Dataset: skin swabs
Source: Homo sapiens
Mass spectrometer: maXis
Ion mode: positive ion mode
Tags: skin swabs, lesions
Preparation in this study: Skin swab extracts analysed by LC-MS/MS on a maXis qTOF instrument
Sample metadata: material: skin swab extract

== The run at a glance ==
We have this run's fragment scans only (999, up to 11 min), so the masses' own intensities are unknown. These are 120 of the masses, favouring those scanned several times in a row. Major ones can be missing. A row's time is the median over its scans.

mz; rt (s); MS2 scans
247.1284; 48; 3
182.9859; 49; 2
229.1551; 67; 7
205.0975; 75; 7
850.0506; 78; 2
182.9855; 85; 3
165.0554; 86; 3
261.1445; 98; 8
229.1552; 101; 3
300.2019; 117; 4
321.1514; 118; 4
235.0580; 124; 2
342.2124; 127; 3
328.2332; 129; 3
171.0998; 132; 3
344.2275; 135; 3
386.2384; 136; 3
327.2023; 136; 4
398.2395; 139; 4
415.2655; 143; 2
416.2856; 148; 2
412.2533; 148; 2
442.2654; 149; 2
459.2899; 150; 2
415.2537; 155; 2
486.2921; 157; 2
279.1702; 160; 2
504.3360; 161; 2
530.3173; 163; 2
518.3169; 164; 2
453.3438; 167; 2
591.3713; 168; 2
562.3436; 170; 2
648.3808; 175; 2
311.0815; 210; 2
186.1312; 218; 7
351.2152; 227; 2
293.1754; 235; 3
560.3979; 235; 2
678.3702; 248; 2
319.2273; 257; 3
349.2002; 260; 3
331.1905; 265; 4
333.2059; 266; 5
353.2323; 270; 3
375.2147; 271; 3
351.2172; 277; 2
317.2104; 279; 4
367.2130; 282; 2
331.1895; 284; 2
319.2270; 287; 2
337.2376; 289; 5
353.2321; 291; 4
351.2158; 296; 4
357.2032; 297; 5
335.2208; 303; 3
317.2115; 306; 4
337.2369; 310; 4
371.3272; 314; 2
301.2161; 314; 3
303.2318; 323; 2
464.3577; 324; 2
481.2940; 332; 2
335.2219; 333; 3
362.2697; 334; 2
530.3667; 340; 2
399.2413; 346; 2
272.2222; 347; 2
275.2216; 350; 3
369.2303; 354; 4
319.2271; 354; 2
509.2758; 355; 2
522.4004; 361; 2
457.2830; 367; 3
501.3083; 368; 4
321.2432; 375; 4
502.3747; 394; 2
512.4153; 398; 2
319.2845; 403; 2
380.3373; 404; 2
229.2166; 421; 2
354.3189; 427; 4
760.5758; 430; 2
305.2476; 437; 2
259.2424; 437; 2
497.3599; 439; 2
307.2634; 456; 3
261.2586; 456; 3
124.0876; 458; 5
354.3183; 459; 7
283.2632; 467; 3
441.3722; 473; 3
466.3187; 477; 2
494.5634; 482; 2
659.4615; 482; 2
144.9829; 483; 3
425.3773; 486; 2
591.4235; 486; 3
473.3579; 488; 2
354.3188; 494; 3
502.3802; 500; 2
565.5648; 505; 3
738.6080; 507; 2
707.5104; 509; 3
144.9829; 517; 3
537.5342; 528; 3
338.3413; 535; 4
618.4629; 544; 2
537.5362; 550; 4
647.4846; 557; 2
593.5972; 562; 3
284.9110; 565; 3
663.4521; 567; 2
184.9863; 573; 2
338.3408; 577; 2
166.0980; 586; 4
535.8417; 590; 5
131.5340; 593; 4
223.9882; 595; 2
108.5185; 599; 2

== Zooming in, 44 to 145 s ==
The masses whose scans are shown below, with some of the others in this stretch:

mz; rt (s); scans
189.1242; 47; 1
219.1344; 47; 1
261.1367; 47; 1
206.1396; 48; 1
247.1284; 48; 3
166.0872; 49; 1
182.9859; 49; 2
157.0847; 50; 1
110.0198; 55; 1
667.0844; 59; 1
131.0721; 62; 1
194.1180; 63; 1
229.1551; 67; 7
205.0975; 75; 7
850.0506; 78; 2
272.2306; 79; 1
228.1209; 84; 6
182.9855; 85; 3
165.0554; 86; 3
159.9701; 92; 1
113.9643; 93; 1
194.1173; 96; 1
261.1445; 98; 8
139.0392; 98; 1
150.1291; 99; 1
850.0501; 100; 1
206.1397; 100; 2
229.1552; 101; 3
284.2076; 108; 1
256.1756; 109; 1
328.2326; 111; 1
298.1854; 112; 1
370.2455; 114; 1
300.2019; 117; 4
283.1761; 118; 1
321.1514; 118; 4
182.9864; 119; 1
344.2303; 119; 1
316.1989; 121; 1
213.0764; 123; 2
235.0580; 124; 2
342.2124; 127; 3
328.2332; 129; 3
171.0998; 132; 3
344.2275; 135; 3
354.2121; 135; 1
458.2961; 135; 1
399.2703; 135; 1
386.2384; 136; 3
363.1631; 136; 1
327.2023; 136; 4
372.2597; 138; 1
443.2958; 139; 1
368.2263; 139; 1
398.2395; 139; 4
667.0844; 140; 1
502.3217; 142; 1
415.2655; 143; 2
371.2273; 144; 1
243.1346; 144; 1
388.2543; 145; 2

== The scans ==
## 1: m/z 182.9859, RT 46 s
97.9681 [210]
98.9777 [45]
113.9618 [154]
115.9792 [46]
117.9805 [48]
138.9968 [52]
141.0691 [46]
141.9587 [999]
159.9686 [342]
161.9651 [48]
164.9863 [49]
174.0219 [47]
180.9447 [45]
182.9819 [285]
Reads as inorganic or metal-containing ion. Confidence 0.80.

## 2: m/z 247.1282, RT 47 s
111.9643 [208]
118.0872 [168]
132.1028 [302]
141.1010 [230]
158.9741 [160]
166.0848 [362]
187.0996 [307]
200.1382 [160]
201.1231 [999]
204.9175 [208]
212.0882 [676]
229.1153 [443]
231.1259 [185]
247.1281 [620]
[M+H]+ of C10H18N2O5; a weak lead is aspartylleucine, CC(C)CC(NC(=O)C(N)CC(=O)O)C(=O)O or something close to it. This scan alone may not settle the call. Confidence 0.57.
Assigned peaks:
  m/z 118.0872 C5H12NO2+ (C5H7NO3 lost)
  m/z 132.1028 C6H14NO2+ (C4H5NO3 lost)
  m/z 141.1010 C7H13N2O+ (C3H6O4 lost)
  m/z 166.0848 C9H12NO2+
  m/z 201.1231 C9H17N2O3+ (CH2O2 lost)
  m/z 229.1153 C10H17N2O4+ (H2O lost)
  m/z 247.1281 C10H19N2O5+ (precursor)

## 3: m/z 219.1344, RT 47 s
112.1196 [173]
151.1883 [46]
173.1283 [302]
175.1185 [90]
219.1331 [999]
Best ion formula, uncertain: C9H19N2O4+. Confidence 0.52.
Candidates for C9H18N2O4 [M+H]+, with the chance of each:
  CC(C)CC(NC(=O)C(O)CN)C(=O)O 28%
  something else 72%
Assigned peaks:
  m/z 173.1283 C8H17N2O2+ (CH2O2 lost)
  m/z 219.1331 C9H19N2O4+ (precursor)

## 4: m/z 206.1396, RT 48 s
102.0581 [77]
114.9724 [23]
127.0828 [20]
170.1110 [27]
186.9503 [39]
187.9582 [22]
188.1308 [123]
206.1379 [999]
Best ion formula, uncertain: C9H20NO4+. This scan alone may not settle the call.

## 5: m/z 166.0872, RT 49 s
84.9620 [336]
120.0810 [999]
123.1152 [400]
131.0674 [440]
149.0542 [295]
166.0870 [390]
Likely formula C9H11NO2 ([M+H]+, ion C9H12NO2+).

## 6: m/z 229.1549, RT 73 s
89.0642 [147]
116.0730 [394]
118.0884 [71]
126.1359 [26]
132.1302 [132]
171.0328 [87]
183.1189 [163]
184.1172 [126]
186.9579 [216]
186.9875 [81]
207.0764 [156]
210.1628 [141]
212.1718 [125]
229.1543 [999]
The ion is C11H21N2O3+. This scan alone may not settle the call.

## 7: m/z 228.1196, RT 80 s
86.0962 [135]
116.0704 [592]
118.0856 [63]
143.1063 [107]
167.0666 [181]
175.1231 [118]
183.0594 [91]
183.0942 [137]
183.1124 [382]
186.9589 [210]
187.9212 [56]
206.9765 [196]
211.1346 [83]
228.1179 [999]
The ion is C9H19NNaO4+. Another ion of the same compound would help confirm this.

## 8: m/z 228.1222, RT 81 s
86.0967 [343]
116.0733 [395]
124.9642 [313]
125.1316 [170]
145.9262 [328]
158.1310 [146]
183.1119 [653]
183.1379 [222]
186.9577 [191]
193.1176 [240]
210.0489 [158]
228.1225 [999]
The ion is C9H19NNaO4+. Another ion of the same compound would help confirm this.

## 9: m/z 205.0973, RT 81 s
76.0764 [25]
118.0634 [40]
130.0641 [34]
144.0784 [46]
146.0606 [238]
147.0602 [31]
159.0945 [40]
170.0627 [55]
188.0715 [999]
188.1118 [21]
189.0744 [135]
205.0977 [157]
[M+H]+ of C11H12N2O2, probably Tryptophan, NC(Cc1c[nH]c2ccccc12)C(=O)O. Confidence 0.83. Likely class: Indoles and derivatives.
Candidates for C11H12N2O2 [M+H]+, with the chance of each:
  Tryptophan, NC(Cc1c[nH]c2ccccc12)C(=O)O 83%
  something else 17%
Assigned peaks:
  m/z 118.0634 C8H8N+ (piece *c1c[nH]c2ccccc12)
  m/z 146.0606 C9H8NO+ (C2H5NO lost)
  m/z 188.0715 C11H10NO2+ (NH3 lost)
  m/z 205.0977 C11H13N2O2+ (precursor)

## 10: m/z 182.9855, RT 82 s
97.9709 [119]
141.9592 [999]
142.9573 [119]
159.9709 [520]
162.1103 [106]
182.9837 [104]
Reads as inorganic or metal-containing ion. This scan alone may not settle the call. Confidence 0.68.

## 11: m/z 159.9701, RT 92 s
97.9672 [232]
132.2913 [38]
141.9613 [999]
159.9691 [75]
Best ion formula, uncertain: C4H2NO4S+. This scan alone may not settle the call.

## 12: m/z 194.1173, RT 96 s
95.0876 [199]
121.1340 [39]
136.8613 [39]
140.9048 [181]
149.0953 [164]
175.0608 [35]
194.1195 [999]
Best ion formula, uncertain: C11H16NO2+.

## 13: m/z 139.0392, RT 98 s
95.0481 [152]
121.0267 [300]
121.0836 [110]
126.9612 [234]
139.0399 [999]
Likely formula C7H6O3 ([M+H]+, ion C7H7O3+). Confidence 0.87.
Candidates for C7H6O3 [M+H]+, with the chance of each:
  8-oxabicyclo[3.2.1]octa-1,4,6-triene-2,4-diol, OC1=c2ccc(o2)=C(O)C1 15%
  4-oxocyclohexa-1,5-diene-1-carboxylic acid, O=C1C=CC(C(=O)O)=CC1 6%
  something else 79%
Assigned peaks:
  m/z 95.0481 C6H7O+ (CO2 lost)
  m/z 121.0267 C7H5O2+ (H2O lost)
  m/z 139.0399 C7H7O3+ (precursor)

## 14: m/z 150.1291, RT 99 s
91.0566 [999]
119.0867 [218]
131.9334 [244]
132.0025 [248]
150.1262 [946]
Best ion formula, uncertain: C10H16N+. This scan alone may not settle the call. Some main peaks are unassigned, so the spectrum may be mixed.

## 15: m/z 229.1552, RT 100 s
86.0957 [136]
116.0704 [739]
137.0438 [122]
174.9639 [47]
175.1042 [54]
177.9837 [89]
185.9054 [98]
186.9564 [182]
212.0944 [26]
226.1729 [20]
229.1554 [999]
Likely formula C11H20N2O3 ([M+H]+, ion C11H21N2O3+). This scan alone may not settle the call. Confidence 0.83.
Candidates for C11H20N2O3 [M+H]+, with the chance of each:
  H-Ile-Pro-OH, CCC(C)C(N)C(=O)N1CCCC1C(=O)O 6%
  Leucylproline, CC(C)CC(N)C(=O)N1CCCC1C(=O)O 4%
  something else 90%
Assigned peaks:
  m/z 86.0957 C5H12N+ (C6H9NO3 lost)
  m/z 116.0704 C5H10NO2+ (C6H11NO lost)
  m/z 229.1554 C11H21N2O3+ (precursor)

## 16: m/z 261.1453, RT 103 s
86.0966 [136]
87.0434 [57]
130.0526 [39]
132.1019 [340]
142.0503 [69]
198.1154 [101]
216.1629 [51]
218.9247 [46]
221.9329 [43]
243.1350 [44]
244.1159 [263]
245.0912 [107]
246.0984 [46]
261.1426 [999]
[M+H]+ of C11H20N2O5; a weak lead is gamma-Glutamylleucine, CC(C)CC(NC(=O)CCC(N)C(=O)O)C(=O)O or something close to it. Confidence 0.53. Likely class: Carboxylic acids and derivatives.
Assigned peaks:
  m/z 86.0966 C5H12N+ (C6H9NO5 lost)
  m/z 87.0434 C4H7O2+ (C7H14N2O3 lost)
  m/z 132.1019 C6H14NO2+ (C5H7NO3 lost)
  m/z 142.0503 C6H8NO3+ (C5H13NO2 lost)
  m/z 243.1350 C11H19N2O4+ (H2O lost)
  m/z 244.1159 C11H18NO5+ (NH3 lost)
  m/z 261.1426 C11H21N2O5+ (precursor)

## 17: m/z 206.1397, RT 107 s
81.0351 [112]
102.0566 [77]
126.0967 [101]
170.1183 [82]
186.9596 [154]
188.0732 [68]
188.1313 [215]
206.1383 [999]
Best ion formula, uncertain: C9H20NO4+. This scan alone may not settle the call.

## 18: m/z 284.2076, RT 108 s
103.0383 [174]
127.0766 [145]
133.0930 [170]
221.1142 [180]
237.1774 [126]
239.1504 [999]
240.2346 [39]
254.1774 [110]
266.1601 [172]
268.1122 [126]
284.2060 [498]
Likely formula C12H26O6 ([M+NH4]+, ion C12H30NO6+). This scan alone may not settle the call. Confidence 0.86.
Candidates for C12H26O6 [M+NH4]+, with the chance of each:
  3,6,9,12,15-Pentaoxaheptadecan-1-ol, CCOCCOCCOCCOCCOCCO 49%
  something else 51%
Assigned peaks:
  m/z 103.0383 C4H7O3+
  m/z 127.0766 C7H11O2+
  m/z 239.1504 C10H23O6+ (C2H7N lost)
  m/z 284.2060 C12H30NO6+ (precursor)

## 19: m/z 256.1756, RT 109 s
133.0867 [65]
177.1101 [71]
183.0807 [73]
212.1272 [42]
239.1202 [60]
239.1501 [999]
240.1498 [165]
[M+NH4]+ of C10H22O6, probably pentaethylene glycol, OCCOCCOCCOCCOCCO. Confidence 0.87.
Candidates for C10H22O6 [M+NH4]+, with the chance of each:
  pentaethylene glycol, OCCOCCOCCOCCOCCO 87%
  something else 13%
Assigned peaks:
  m/z 133.0867 C6H13O3+ (piece *CCOCCOCCO)
  m/z 177.1101 C8H17O4+ (piece *CCOCCOCCOCCO)
  m/z 239.1501 C10H23O6+ (NH3 lost)

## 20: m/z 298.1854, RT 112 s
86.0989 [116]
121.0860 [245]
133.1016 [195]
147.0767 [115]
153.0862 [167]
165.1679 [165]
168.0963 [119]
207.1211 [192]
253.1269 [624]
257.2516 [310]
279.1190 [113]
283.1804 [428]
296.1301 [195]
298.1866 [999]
Neutral losses: C2H7N to 253.1269, C3H9NO2 to 207.1211. No formula scored well. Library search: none.

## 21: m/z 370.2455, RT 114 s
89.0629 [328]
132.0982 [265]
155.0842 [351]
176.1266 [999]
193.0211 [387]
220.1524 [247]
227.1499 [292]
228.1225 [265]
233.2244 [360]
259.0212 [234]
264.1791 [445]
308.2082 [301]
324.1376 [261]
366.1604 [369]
Best ion formula, uncertain: C16H36NO8+. This scan alone may not settle the call.

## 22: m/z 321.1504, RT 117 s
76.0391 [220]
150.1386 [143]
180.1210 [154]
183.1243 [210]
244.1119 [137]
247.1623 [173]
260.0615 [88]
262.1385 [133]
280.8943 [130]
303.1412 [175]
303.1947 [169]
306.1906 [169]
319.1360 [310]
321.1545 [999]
Neutral losses: H2O to 303.1412. Fragments with one fitting formula: 76.0391 C2H6NO2+. No formula scored well. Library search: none.

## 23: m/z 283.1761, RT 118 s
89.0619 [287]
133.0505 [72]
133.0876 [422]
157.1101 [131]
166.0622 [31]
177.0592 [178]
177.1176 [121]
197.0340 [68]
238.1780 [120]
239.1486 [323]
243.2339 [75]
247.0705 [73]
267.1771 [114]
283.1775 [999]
[M+H]+ of C12H26O7; a weak lead is Hexaethylene glycol, OCCOCCOCCOCCOCCOCCO or something close to it.

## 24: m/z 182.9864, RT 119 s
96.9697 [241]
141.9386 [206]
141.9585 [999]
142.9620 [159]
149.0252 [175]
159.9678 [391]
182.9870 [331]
Reads as inorganic or metal-containing ion. This scan alone may not settle the call. Confidence 0.74.

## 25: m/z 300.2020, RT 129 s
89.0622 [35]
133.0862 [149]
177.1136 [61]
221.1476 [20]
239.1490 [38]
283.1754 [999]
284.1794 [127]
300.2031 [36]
Appears at about the same time as scan 23, and the two masses fit one molecule, C12H26O7, as [M+H]+ there and [M+NH4]+ here. C12H26O7, seen as [M+NH4]+; assigned to Hexaethylene glycol, OCCOCCOCCOCCOCCOCCO. Confidence 0.96.
Candidates for C12H26O7 [M+NH4]+, with the chance of each:
  Hexaethylene glycol, OCCOCCOCCOCCOCCOCCO 96%
  something else 4%
Assigned peaks:
  m/z 133.0862 C6H13O3+ (piece *CCOCCOCCO)
  m/z 283.1754 C12H27O7+ (NH3 lost)
  m/z 300.2031 C12H30NO7+ (precursor)

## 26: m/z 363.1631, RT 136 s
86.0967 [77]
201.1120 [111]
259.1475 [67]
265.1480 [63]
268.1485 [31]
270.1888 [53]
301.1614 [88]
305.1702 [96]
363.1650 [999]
Best ion formula, uncertain: C15H24N4NaO5+. Another ion of the same compound would help confirm this. Confidence 0.69.
Assigned peaks:
  m/z 86.0967 C5H12N+
  m/z 265.1480 C9H21N4O5+ (C6H3Na lost)
  m/z 268.1485 C12H23NNaO4+ (C3HN3O lost)
  m/z 301.1614 C14H22N4NaO2+ (CH2O3 lost)
  m/z 363.1650 C15H24N4NaO5+ (precursor)

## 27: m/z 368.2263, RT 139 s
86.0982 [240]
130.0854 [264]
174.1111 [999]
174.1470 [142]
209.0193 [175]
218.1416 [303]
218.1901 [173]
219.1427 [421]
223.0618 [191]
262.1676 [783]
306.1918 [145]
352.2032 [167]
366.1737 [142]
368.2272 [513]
[M+CH3CN+H]+ of C14H30O8; a weak lead is heptaethylene glycol, OCCOCCOCCOCCOCCOCCOCCO or something close to it. Another ion of the same compound would help confirm this. Confidence 0.55.
Assigned peaks:
  m/z 86.0982 C5H12N+
  m/z 130.0854 C6H12NO2+
  m/z 174.1111 C8H16NO3+ (C8H18O5 lost)
  m/z 174.1470 C9H20NO2+ (C7H14O6 lost)
  m/z 218.1901 C15H24N+
  m/z 262.1676 C12H24NO5+ (C4H10O3 lost)
  m/z 306.1918 C14H28NO6+ (C2H6O2 lost)
  m/z 368.2272 C16H34NO8+ (precursor)

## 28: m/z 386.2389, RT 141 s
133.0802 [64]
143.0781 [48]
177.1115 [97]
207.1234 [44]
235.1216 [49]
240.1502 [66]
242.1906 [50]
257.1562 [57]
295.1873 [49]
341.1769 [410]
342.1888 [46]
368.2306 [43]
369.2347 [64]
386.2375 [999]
Best ion formula, uncertain: C20H33N3NaO3+. This scan alone may not settle the call. Confidence 0.67.
Assigned peaks:
  m/z 143.0781 C4H12N2NaO2+
  m/z 242.1906 C17H24N+ (C3H9N2NaO3 lost)
  m/z 257.1562 C17H21O2+
  m/z 368.2306 C20H31N3NaO2+ (H2O lost)
  m/z 386.2375 C20H33N3NaO3+ (precursor)

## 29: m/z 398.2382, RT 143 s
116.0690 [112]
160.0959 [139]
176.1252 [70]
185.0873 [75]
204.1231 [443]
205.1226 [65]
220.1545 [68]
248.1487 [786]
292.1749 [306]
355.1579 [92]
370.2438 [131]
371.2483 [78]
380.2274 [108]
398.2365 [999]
Likely formula C17H35NO9 ([M+H]+, ion C17H36NO9+). This scan alone may not settle the call. Confidence 0.89.
Candidates for C17H35NO9 [M+H]+, with the chance of each:
  O=CN(CCOCCOCCOCCO)CCOCCOCCOCCO (in silico) 10%
  something else 90%
Assigned peaks:
  m/z 116.0690 C5H10NO2+
  m/z 160.0959 C7H14NO3+
  m/z 204.1231 C9H18NO4+ (C8H18O5 lost)
  m/z 205.1226 C13H17O2+
  m/z 220.1545 C10H22NO4+ (C7H14O5 lost)
  m/z 248.1487 C11H22NO5+ (C6H14O4 lost)
  m/z 292.1749 C13H26NO6+ (C4H10O3 lost)
  m/z 370.2438 C16H36NO8+ (CO lost)
  m/z 380.2274 C17H34NO8+ (H2O lost)
  m/z 398.2365 C17H36NO9+ (precursor)

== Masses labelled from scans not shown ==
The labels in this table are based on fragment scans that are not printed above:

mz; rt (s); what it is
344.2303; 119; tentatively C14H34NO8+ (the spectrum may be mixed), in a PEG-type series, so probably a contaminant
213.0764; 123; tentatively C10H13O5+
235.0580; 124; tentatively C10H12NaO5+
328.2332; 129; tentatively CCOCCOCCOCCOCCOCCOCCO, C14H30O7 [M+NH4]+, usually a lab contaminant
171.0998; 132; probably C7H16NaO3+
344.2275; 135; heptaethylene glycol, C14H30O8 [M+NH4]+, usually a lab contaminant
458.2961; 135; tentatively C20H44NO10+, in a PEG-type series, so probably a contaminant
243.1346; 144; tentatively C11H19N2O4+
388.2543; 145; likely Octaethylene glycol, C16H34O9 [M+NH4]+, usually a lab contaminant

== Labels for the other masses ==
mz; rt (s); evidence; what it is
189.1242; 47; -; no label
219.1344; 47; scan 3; tentatively C9H19N2O4+
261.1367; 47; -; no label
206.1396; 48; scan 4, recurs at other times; tentatively C9H20NO4+ (perhaps background, or a peak's tail)
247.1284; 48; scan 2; tentatively aspartylleucine or an isomer, C10H18N2O5 [M+H]+
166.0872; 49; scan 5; probably C9H11NO2 [M+H]+
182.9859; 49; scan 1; probably an inorganic or metal-containing ion
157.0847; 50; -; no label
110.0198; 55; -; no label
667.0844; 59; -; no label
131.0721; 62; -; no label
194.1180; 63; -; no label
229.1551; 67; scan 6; probably C11H21N2O3+
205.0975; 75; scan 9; likely Tryptophan, C11H12N2O2 [M+H]+
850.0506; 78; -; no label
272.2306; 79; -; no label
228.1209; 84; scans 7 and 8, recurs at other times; probably C9H19NNaO4+ (perhaps background, or a peak's tail)
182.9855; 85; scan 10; probably an inorganic or metal-containing ion
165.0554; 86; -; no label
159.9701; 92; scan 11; tentatively C4H2NO4S+
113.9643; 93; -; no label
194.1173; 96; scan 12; tentatively C11H16NO2+
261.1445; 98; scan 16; tentatively gamma-Glutamylleucine or an isomer, C11H20N2O5 [M+H]+
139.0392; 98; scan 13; probably C7H6O3 [M+H]+
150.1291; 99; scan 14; tentatively C10H16N+ (the spectrum may be mixed)
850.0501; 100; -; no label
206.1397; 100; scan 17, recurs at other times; tentatively C9H20NO4+ (perhaps background, or a peak's tail)
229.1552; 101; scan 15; probably C11H20N2O3 [M+H]+
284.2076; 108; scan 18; probably C12H26O6 [M+NH4]+
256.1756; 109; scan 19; likely pentaethylene glycol, C10H22O6 [M+NH4]+, usually a lab contaminant
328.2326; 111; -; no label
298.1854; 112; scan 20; no label
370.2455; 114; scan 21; tentatively C16H36NO8+
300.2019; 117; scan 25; Hexaethylene glycol, C12H26O7 [M+NH4]+, usually a lab contaminant
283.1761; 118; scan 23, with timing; probably [M+H]+ of the molecule that gives 300.2019 (Hexaethylene glycol), usually a lab contaminant
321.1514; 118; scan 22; no label
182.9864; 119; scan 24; probably an inorganic or metal-containing ion
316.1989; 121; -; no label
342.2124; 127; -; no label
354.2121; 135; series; probably a PEG-type polymer or detergent, in a series with steps of C2H4O
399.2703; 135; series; probably a PEG-type polymer or detergent, in a series with steps of C2H4O
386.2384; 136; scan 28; tentatively C20H33N3NaO3+
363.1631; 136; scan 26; tentatively C15H24N4NaO5+
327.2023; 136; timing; probably [M+H]+ of the molecule that gives 344.2275 (heptaethylene glycol), usually a lab contaminant
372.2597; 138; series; probably a PEG-type polymer or detergent, in a series with steps of C2H4O
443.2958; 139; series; probably a PEG-type polymer or detergent, in a series with steps of C2H4O
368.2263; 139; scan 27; tentatively heptaethylene glycol or an isomer, C14H30O8 [M+CH3CN+H]+, usually a lab contaminant
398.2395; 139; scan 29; probably C17H35NO9 [M+H]+, in a PEG-type series, so probably a contaminant
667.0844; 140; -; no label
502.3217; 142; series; probably a PEG-type polymer or detergent, in a series with steps of C2H4O
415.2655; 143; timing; probably [M+NH4]+ of the molecule that gives 398.2395 (C17H35NO9), in a PEG-type series, so probably a contaminant
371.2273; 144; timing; probably [M+H]+ of the molecule that gives 388.2543 (likely Octaethylene glycol), usually a lab contaminant

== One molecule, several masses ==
- At 117 s, 2 masses probably come from one molecule, Hexaethylene glycol (C12H26O7), usually a lab contaminant: 300.2019 [M+NH4]+ and 283.1761 [M+H]+.
- At 135 s, 2 masses probably come from one molecule, heptaethylene glycol (C14H30O8), usually a lab contaminant: 344.2275 [M+NH4]+ and 327.2023 [M+H]+.
- At 139 s, 2 masses probably come from one molecule, C17H35NO9, in a PEG-type series, so probably a contaminant: 398.2395 [M+H]+ and 415.2655 [M+NH4]+.
- At 145 s, 2 masses probably come from one molecule, likely Octaethylene glycol (C16H34O9), usually a lab contaminant: 388.2543 [M+NH4]+ and 371.2273 [M+H]+.